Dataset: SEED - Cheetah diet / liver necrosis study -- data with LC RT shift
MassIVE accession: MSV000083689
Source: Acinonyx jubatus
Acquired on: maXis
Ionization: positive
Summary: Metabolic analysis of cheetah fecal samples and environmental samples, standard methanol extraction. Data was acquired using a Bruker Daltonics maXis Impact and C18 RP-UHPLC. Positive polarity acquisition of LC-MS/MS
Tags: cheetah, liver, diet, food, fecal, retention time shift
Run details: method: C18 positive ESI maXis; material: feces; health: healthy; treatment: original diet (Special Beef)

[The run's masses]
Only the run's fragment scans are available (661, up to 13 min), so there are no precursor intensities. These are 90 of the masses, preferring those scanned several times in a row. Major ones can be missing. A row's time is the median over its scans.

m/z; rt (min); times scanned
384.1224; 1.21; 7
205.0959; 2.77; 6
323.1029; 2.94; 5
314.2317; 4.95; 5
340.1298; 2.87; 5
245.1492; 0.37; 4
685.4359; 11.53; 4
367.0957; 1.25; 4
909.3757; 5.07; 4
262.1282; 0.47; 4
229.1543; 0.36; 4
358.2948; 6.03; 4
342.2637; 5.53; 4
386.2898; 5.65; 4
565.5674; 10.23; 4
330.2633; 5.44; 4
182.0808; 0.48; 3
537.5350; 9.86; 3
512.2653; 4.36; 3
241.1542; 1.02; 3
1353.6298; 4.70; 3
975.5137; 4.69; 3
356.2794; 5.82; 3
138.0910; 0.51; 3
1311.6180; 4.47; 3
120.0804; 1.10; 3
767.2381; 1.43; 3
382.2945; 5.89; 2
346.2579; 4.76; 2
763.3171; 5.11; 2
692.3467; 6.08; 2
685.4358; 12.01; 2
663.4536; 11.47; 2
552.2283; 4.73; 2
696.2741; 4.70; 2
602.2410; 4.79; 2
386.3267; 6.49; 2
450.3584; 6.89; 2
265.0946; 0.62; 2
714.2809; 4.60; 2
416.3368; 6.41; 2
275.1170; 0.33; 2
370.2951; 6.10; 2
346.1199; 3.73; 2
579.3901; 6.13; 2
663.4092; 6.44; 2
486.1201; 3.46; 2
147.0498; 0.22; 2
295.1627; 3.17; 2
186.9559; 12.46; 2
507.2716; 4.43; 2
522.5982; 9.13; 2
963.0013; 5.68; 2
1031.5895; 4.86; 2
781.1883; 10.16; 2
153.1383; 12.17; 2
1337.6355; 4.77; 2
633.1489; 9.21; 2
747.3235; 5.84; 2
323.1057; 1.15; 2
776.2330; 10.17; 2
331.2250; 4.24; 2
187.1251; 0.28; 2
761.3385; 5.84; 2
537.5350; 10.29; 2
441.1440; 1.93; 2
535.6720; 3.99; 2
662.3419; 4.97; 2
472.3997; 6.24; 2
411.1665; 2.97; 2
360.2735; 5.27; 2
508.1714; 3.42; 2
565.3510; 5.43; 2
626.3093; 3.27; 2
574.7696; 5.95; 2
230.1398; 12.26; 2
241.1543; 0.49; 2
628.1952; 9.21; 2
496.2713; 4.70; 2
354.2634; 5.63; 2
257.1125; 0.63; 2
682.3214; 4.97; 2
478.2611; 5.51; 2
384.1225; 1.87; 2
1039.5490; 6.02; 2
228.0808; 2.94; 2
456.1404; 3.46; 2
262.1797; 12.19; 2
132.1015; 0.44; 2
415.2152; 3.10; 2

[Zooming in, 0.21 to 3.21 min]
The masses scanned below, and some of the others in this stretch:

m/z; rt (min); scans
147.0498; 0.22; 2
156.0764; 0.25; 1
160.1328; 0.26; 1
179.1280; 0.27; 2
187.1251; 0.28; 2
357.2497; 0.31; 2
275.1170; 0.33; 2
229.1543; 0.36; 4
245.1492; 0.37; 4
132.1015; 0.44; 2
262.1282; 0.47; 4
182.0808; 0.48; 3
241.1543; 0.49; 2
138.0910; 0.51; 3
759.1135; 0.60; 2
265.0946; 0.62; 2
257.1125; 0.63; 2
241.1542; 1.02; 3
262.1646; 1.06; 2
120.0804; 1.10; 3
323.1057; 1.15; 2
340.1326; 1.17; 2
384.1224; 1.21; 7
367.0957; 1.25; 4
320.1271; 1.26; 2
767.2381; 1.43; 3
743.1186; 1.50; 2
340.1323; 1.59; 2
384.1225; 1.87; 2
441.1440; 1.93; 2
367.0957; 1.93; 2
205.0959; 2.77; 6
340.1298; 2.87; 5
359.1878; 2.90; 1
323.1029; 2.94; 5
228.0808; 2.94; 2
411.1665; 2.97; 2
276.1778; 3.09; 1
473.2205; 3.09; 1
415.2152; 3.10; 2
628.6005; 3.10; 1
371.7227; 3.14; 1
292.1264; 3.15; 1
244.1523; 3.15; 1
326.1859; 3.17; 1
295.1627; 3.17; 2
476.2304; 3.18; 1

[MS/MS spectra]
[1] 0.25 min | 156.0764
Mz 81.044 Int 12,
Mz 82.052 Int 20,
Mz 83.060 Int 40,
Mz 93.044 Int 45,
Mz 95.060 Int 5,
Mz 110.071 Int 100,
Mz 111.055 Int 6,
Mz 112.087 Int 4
Level 2: histidine | C6H9N3O2 | [M+H]+ | NC(Cc1cnc[nH]1)C(=O)O.
Fragment ions:
- 81.044: C4H5N2+ (piece *Cc1cnc[nH]1)
- 83.060: C4H7N2+ (piece *Cc1cnc[nH]1)
- 93.044: C5H5N2+
- 95.060: C5H7N2+
- 110.071: C5H8N3+ histidine immonium
- 111.055: C5H7N2O+

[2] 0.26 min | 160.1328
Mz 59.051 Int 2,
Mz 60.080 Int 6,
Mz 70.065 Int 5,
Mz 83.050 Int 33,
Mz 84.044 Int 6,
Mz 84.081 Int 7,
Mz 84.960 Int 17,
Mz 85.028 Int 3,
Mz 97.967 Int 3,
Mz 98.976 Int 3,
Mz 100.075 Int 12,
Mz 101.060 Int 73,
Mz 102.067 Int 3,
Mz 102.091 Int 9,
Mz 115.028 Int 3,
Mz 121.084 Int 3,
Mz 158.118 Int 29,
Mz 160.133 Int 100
Composition C8H18NO2+; not identified further. Estimated probability 1.00.
Fragment ions:
- 60.080: C3H10N+
- 70.065: C4H8N+
- 83.050: C5H7O+
- 84.044: C4H6NO+
- 84.081: C5H10N+
- 100.075: C5H10NO+
- 101.060: C5H9O2+
- 102.091: C5H12NO+
- 160.133: C8H18NO2+ (precursor)

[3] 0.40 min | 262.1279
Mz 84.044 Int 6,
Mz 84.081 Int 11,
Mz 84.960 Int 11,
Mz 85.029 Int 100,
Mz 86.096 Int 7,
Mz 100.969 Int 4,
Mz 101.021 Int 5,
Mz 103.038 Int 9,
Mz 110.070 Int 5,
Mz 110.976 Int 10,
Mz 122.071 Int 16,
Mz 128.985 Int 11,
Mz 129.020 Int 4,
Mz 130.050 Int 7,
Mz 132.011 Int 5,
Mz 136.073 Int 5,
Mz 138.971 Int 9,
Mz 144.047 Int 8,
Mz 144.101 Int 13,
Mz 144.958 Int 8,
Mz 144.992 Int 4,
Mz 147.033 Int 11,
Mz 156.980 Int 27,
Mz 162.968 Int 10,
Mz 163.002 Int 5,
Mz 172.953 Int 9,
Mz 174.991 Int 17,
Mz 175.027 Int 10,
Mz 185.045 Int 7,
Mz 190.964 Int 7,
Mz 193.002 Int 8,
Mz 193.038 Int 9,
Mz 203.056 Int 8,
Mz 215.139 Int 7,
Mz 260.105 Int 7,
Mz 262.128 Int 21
Fragments are those of a acylcarnitine. Mass fits CAR 4:1;O2, C11H19NO6, as [M+H]+.
Fragment ions:
- 84.044: C4H6NO+
- 84.081: C5H10N+
- 85.029: C4H5O2+
- 86.096: C5H12N+
- 103.038: C4H7O3+
- 130.050: C5H8NO3+
- 144.101: C7H14NO2+
- 185.045: C8H9O5+
- 203.056: C8H11O6+
- 262.128: C11H20NO6+ (precursor)

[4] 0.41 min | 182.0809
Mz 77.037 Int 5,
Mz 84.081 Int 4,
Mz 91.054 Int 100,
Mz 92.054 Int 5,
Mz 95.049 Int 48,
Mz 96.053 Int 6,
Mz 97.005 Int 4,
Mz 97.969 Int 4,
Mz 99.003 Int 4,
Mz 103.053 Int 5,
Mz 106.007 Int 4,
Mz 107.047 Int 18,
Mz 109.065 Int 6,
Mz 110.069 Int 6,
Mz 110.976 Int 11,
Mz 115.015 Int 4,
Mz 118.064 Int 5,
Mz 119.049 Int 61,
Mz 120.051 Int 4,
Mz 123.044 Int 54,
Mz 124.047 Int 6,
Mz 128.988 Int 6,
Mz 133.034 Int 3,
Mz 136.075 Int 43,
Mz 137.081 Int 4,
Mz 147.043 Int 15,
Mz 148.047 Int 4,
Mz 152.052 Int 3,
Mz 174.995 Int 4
Level 3: C9H11NO3 | [M+H]+ | Tyrosine or isomer | NC(Cc1ccc(O)cc1)C(=O)O.
Fragment ions:
- 77.037: C6H5+
- 91.054: C7H7+
- 95.049: C6H7O+
- 107.047: C7H7O+
- 109.065: C7H9O+
- 119.049: C8H7O+
- 123.044: C7H7O2+
- 136.075: C8H10NO+
- 147.043: C9H7O2+

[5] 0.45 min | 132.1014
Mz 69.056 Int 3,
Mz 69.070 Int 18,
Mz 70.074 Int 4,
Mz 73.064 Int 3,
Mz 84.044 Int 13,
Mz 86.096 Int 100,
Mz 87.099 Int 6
Composition C6H14NO2+; not identified further. May be an in-source fragment. Estimated probability 1.00.
Fragment ions:
- 69.070: C5H9+
- 84.044: C4H6NO+
- 86.096: C5H12N+

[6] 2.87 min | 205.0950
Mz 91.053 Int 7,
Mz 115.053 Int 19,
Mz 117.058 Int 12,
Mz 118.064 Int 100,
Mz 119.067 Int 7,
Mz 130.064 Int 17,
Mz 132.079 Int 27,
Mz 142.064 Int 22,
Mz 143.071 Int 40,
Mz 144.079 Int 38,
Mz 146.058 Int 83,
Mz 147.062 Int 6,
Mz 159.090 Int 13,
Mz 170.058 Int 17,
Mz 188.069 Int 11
Likely Tryptophan, NC(Cc1c[nH]c2ccccc12)C(=O)O (C11H12N2O2, [M+H]+). Estimated probability 0.72.
Fragment ions:
- 91.053: C7H7+
- 115.053: C9H7+
- 118.064: C8H8N+ (piece *c1c[nH]c2ccccc12)
- 130.064: C9H8N+ indolylmethyl (quinolinium)
- 132.079: C9H10N+ (piece *Cc1c[nH]c2ccccc12)
- 142.064: C10H8N+
- 144.079: C10H10N+
- 146.058: C9H8NO+
- 159.090: C10H11N2+ tryptophan immonium
- 170.058: C11H8NO+
- 188.069: C11H10NO2+
Possible structures for C11H12N2O2 [M+H]+ (probability):
- Tryptophan, NC(Cc1c[nH]c2ccccc12)C(=O)O 72%
- not listed 28%

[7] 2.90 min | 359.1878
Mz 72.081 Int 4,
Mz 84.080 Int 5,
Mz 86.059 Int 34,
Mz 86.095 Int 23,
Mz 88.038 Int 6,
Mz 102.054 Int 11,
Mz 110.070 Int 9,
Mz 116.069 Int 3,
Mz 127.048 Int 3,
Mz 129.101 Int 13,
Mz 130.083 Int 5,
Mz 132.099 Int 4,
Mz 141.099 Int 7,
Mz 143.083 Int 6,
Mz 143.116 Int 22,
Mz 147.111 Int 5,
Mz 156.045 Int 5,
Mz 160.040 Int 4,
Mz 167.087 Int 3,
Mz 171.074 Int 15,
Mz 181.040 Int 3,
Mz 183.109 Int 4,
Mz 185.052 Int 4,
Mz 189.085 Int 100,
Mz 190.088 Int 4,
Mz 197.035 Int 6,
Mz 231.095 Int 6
By mass alone: 102.054 C4H8NO2+, 88.038 C3H6NO2+, 86.095 C5H12N+, 86.059 C4H8NO+. Commonly read as 86.095 (leucine or isoleucine immonium), though other structures fit.

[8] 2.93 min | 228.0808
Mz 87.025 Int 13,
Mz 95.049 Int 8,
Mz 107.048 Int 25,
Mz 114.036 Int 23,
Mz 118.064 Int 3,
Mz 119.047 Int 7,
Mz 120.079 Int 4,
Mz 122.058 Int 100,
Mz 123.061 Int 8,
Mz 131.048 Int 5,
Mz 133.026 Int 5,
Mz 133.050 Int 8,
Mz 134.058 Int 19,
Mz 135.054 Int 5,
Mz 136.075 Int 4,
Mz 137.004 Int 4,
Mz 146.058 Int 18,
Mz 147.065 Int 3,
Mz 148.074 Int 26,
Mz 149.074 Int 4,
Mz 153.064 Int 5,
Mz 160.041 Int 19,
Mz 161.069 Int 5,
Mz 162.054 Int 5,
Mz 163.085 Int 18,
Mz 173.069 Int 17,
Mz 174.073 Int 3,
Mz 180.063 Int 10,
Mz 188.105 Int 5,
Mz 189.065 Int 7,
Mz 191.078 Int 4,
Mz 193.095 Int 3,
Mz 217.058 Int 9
Candidate ion formulas, none certain: C9H14N3O2S+ 0.08.

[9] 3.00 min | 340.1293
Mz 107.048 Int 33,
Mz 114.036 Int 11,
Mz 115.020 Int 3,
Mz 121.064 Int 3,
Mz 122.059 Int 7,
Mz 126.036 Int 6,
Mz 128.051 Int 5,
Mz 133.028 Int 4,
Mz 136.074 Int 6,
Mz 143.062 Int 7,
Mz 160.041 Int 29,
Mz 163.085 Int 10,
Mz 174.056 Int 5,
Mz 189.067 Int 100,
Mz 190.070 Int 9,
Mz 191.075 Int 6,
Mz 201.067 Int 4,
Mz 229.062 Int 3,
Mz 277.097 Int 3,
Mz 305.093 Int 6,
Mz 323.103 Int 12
Tentatively CC1(C)SC(CNC(=O)C(N)c2ccc(O)cc2)NC1C(=O)O (C15H21N3O4S, [M+H]+). Estimated probability 0.63.
Fragment ions:
- 107.048: C7H7O+
- 114.036: C5H8NS+
- 122.059: C7H8NO+
- 126.036: C6H8NS+
- 128.051: C6H10NS+
- 136.074: C8H10NO+
- 143.062: C6H11N2S+
- 160.041: C6H10NO2S+
- 163.085: C9H11N2O+
- 174.056: C7H12NO2S+
- 189.067: C7H13N2O2S+
- 201.067: C8H13N2O2S+
- 305.093: C15H17N2O3S+
- 323.103: C15H19N2O4S+
Possible structures for C15H21N3O4S [M+H]+ (probability):
- CC1(C)SC(CNC(=O)C(N)c2ccc(O)cc2)NC1C(=O)O 63%
- not listed 37%

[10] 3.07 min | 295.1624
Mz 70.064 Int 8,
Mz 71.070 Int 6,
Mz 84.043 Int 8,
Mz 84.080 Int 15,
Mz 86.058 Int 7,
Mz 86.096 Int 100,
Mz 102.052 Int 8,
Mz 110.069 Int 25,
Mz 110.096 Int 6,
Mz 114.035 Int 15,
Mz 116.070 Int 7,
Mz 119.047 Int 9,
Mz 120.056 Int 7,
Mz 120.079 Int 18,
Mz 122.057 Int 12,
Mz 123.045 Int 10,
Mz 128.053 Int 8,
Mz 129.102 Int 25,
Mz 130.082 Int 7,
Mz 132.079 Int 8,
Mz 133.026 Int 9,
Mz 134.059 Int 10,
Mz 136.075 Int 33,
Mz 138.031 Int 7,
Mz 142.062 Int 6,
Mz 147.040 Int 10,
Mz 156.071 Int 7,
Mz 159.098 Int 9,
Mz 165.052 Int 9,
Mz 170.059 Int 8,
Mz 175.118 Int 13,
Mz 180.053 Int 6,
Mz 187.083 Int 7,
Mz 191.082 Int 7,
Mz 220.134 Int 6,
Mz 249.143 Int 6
[M+H]+ of C15H22N2O4; a weak lead is H-Leu-Tyr-OH, CC(C)CC(N)C(=O)NC(Cc1ccc(O)cc1)C(=O)O or something close to it. Estimated probability 0.56.
Fragment ions:
- 70.064: C4H8N+
- 84.043: C4H6NO+
- 84.080: C5H10N+
- 86.058: C4H8NO+
- 86.096: C5H12N+
- 110.096: C7H12N+
- 116.070: C5H10NO2+
- 119.047: C8H7O+
- 120.079: C8H10N+
- 123.045: C7H7O2+
- 129.102: C6H13N2O+
- 132.079: C9H10N+
- 134.059: C8H8NO+
- 136.075: C8H10NO+
- 147.040: C4H7N2O4+
- 165.052: C9H9O3+
- 191.082: C10H11N2O2+
Possible structures for C15H22N2O4 [M+H]+ (probability):
- H-Leu-Tyr-OH, CC(C)CC(N)C(=O)NC(Cc1ccc(O)cc1)C(=O)O 15%
- not listed 85%

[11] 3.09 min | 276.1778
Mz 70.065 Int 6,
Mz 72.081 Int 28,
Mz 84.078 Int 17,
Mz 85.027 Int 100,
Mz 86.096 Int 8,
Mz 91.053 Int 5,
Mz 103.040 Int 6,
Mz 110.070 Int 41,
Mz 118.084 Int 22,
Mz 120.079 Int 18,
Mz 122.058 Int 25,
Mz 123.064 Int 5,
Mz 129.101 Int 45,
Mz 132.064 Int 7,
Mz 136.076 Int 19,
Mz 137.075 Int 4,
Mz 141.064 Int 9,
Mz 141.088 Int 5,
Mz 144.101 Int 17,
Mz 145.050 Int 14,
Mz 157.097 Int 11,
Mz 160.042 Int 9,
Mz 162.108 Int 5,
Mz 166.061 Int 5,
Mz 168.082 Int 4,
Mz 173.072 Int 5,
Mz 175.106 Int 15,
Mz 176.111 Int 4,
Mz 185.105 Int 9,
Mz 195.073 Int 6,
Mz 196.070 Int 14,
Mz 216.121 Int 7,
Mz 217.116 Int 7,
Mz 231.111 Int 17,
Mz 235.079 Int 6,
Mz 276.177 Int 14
Best ion formula, uncertain: C13H26NO5+. This scan alone may not settle the call. Estimated probability 0.60.
Fragment ions:
- 70.065: C4H8N+
- 72.081: C4H10N+
- 85.027: C4H5O2+
- 86.096: C5H12N+
- 91.053: C7H7+
- 103.040: C4H7O3+
- 120.079: C8H10N+
- 122.058: C7H8NO+
- 132.064: C5H10NO3+
- 136.076: C8H10NO+
- 144.101: C7H14NO2+
- 145.050: C6H9O4+
- 216.121: C10H18NO4+
- 276.177: C13H26NO5+ (precursor)

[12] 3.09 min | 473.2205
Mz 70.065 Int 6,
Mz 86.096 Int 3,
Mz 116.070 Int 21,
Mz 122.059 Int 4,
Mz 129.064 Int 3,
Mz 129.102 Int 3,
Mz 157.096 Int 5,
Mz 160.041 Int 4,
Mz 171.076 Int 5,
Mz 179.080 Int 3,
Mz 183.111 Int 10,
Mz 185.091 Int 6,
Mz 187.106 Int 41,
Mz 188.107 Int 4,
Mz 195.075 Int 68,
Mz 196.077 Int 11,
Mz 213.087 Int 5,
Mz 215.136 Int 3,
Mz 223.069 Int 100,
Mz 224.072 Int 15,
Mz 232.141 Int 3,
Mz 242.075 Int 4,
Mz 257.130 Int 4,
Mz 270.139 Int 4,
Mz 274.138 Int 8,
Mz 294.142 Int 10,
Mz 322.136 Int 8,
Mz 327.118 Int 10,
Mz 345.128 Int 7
By mass alone: 116.070 C5H10NO2+, 70.065 C4H8N+.

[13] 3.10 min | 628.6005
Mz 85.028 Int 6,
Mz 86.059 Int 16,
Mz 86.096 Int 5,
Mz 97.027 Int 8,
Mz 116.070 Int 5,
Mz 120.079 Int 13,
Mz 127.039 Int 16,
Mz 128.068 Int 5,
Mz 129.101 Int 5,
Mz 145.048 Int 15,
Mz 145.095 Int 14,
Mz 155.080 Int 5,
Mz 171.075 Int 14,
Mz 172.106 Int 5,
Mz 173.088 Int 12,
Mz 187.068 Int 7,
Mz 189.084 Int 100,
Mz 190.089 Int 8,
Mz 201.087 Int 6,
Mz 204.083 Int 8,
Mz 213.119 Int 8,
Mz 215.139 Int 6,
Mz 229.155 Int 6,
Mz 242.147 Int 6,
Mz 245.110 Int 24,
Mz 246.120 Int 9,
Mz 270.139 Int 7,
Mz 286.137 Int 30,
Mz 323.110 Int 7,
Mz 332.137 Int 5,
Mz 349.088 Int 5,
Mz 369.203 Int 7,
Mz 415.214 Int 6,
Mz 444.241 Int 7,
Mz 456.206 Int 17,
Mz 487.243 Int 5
By mass alone: 116.070 C5H10NO2+, 86.059 C4H8NO+.

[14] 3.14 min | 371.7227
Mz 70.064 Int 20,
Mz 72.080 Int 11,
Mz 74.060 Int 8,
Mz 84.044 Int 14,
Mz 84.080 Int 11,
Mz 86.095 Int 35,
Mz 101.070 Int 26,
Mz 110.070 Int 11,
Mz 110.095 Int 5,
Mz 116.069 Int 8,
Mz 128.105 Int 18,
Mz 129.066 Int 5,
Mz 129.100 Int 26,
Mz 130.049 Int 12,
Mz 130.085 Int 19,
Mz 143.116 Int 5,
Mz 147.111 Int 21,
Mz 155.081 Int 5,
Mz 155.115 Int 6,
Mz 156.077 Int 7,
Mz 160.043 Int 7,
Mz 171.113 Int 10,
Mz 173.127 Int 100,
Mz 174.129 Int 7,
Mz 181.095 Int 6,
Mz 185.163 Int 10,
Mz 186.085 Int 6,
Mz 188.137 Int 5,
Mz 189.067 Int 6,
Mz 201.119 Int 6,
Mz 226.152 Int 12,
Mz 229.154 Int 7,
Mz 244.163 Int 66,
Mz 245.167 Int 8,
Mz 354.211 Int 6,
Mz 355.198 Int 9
By mass alone: 147.111 C6H15N2O2+, 116.069 C5H10NO2+, 101.070 C4H9N2O+, 86.095 C5H12N+, 84.080 C5H10N+, 74.060 C3H8NO+, 72.080 C4H10N+, 70.064 C4H8N+. Commonly read as 86.095 (leucine or isoleucine immonium), 70.064 (proline immonium), though other structures fit.

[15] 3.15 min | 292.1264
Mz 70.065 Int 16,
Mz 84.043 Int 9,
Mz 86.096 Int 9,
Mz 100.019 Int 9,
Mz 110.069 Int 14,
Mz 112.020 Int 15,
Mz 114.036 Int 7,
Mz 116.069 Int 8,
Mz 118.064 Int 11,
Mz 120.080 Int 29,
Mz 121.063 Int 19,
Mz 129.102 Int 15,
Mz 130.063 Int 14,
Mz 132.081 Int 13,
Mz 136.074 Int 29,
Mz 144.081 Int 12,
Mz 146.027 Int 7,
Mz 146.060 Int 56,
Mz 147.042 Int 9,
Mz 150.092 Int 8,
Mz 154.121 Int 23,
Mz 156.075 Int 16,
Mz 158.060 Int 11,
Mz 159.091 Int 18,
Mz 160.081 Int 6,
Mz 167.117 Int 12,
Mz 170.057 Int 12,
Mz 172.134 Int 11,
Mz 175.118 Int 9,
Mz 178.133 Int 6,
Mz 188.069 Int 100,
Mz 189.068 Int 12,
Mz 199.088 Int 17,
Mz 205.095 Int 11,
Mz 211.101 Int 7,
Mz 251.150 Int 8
Composition C14H18N3O4+; not identified further. This scan alone may not settle the call. Estimated probability 0.93.
Fragment ions:
- 70.065: C4H8N+
- 84.043: C4H6NO+
- 86.096: C5H12N+
- 110.069: C5H8N3+
- 116.069: C5H10NO2+
- 118.064: C8H8N+
- 120.080: C8H10N+
- 121.063: C8H9O+
- 129.102: C6H13N2O+
- 132.081: C9H10N+
- 136.074: C8H10NO+
- 144.081: C10H10N+
- 146.060: C9H8NO+
- 147.042: C9H7O2+
- 150.092: C9H12NO+
- 156.075: C6H10N3O2+
- 158.060: C10H8NO+
- 159.091: C10H11N2+
- 167.117: C9H15N2O+
- 178.133: C10H16N3+
- 188.069: C11H10NO2+
- 205.095: C11H13N2O2+

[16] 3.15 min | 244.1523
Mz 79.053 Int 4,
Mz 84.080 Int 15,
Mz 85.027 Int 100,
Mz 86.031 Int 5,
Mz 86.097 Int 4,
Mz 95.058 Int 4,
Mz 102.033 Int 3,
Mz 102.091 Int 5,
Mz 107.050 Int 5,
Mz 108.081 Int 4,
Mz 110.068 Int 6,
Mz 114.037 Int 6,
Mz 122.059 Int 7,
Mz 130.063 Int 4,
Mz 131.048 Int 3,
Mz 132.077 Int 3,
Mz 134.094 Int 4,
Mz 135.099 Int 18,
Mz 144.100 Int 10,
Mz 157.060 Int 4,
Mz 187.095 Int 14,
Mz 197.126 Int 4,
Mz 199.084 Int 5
Best ion formula, uncertain: C12H22NO4+. Estimated probability 0.76.
Fragment ions:
- 84.080: C5H10N+
- 85.027: C4H5O2+
- 86.097: C5H12N+
- 102.091: C5H12NO+
- 107.050: C7H7O+
- 108.081: C7H10N+
- 122.059: C7H8NO+
- 130.063: C9H8N+
- 135.099: C6H15O3+
- 144.100: C7H14NO2+
- 187.095: C9H15O4+

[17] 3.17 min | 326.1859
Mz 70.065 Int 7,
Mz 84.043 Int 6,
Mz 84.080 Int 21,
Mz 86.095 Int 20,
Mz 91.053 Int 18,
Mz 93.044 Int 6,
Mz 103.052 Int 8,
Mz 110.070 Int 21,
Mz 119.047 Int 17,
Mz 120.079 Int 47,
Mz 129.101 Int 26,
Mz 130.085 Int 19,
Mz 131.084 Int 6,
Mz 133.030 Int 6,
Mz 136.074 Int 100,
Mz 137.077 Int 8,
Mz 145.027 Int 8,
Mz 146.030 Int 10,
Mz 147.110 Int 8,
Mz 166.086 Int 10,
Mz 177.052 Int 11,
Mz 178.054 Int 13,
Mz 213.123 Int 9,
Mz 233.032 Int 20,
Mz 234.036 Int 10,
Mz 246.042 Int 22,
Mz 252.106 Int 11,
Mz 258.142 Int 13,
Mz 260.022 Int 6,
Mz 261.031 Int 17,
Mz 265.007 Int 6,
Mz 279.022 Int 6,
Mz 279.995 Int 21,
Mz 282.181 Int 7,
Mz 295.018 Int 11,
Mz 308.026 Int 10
Candidate ion formulas, none certain: C19H24N3O2+ 0.63. Top candidate: [M+H]+ of C19H23N3O2. Under C19H24N3O2+: peaks explained: 166.086 C9H12NO2+, 145.027 C9H5O2+, 136.074 C8H10NO+, 131.084 C10H11+, 130.085 C6H12NO2+, 129.101 C6H13N2O+, 120.079 C8H10N+, 110.070 C5H8N3+, 103.052 C8H7+, 93.044 C5H5N2+, 91.053 C7H7+, 86.095 C5H12N+, 84.080 C5H10N+, 84.043 C4H6NO+, 70.065 C4H8N+.

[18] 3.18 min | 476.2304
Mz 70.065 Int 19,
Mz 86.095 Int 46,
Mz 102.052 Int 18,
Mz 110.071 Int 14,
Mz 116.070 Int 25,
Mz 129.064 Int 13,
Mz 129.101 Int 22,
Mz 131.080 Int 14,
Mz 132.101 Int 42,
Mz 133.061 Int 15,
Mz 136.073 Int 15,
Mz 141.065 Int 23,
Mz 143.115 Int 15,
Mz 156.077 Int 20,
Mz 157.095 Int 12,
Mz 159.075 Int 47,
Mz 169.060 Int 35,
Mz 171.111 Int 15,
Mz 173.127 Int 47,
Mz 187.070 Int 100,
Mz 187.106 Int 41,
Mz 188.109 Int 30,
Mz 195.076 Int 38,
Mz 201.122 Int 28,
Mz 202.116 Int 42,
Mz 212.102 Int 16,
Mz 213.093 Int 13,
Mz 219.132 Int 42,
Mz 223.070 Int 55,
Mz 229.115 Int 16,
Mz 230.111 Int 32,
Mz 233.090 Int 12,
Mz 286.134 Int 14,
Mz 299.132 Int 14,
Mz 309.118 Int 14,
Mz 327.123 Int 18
C19H34N5O9+; most likely C19H33N5O9 as [M+H]+. No structure assigned. Estimated probability 0.89.
Fragment ions:
- 70.065: C4H8N+
- 86.095: C5H12N+
- 110.071: C5H8N3+
- 116.070: C5H10NO2+
- 129.064: C5H9N2O2+
- 129.101: C6H13N2O+
- 131.080: C5H11N2O2+
- 132.101: C6H14NO2+
- 133.061: C4H9N2O3+
- 141.065: C6H9N2O2+
- 156.077: C6H10N3O2+
- 159.075: C6H11N2O3+
- 169.060: C7H9N2O3+
- 171.111: C8H15N2O2+
- 173.127: C8H17N2O2+
- 187.070: C7H11N2O4+
- 187.106: C8H15N2O3+
- 195.076: C9H11N2O3+
- 201.122: C9H17N2O3+
- 202.116: C8H16N3O3+
- 212.102: C9H14N3O3+
- 219.132: C9H19N2O4+
- 223.070: C10H11N2O4+
- 230.111: C9H16N3O4+
- 233.090: C12H13N2O3+
- 286.134: C7H20N5O7+
- 309.118: C12H21O9+

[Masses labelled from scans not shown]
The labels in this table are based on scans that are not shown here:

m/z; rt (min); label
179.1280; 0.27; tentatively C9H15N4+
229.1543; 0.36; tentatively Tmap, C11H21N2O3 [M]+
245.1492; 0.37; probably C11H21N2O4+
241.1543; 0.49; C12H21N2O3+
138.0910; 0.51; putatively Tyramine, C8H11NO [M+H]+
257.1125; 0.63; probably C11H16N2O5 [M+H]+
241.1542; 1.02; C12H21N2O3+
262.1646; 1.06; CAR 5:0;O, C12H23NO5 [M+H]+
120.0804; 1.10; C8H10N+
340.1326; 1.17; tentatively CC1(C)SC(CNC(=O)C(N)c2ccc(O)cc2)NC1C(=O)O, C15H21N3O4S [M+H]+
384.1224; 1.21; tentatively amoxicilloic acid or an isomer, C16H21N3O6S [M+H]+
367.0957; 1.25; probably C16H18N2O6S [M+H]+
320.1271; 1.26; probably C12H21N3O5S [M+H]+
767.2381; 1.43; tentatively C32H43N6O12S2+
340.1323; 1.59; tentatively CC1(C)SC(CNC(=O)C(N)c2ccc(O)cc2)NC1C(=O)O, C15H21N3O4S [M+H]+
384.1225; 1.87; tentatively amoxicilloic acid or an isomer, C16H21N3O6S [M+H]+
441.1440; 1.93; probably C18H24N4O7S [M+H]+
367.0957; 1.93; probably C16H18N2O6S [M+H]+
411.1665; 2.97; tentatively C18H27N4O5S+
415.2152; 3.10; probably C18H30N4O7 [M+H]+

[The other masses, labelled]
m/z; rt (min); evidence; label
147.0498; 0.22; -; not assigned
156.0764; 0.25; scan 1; putatively histidine, C6H9N3O2 [M+H]+
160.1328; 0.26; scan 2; C8H18NO2+
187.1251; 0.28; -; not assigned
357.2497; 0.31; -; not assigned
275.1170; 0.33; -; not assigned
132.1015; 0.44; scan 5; C6H14NO2+
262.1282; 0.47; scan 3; CAR 4:1;O2, C11H19NO6 [M+H]+
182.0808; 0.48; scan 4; tentatively Tyrosine or an isomer, C9H11NO3 [M+H]+
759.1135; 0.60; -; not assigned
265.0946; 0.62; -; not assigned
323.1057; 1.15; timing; probably [M+H-NH3]+ of the molecule that gives 340.1326 (tentatively CC1(C)SC(CNC(=O)C(N)c2ccc(O)cc2)NC1C(=O)O)
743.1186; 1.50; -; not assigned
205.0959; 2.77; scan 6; likely Tryptophan, C11H12N2O2 [M+H]+
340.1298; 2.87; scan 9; tentatively CC1(C)SC(CNC(=O)C(N)c2ccc(O)cc2)NC1C(=O)O, C15H21N3O4S [M+H]+
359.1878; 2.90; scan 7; not assigned
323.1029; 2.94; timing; probably [M+H-NH3]+ of the molecule that gives 340.1298 (tentatively CC1(C)SC(CNC(=O)C(N)c2ccc(O)cc2)NC1C(=O)O)
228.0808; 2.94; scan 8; not assigned
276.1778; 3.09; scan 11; tentatively C13H26NO5+
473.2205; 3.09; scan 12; not assigned
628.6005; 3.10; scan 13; not assigned
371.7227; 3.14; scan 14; not assigned
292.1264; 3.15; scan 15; probably C14H18N3O4+
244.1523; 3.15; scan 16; tentatively C12H22NO4+
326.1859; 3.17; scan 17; not assigned
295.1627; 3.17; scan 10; tentatively H-Leu-Tyr-OH or an isomer, C15H22N2O4 [M+H]+
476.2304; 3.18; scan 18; probably C19H33N5O9 [M+H]+

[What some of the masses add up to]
- At 1.17 min, 2 masses probably come from one molecule, tentatively CC1(C)SC(CNC(=O)C(N)c2ccc(O)cc2)NC1C(=O)O (C15H21N3O4S): 340.1326 [M+H]+ and 323.1057 [M+H-NH3]+.
- At 2.87 min, 2 masses probably come from one molecule, tentatively CC1(C)SC(CNC(=O)C(N)c2ccc(O)cc2)NC1C(=O)O (C15H21N3O4S): 340.1298 [M+H]+ and 323.1029 [M+H-NH3]+.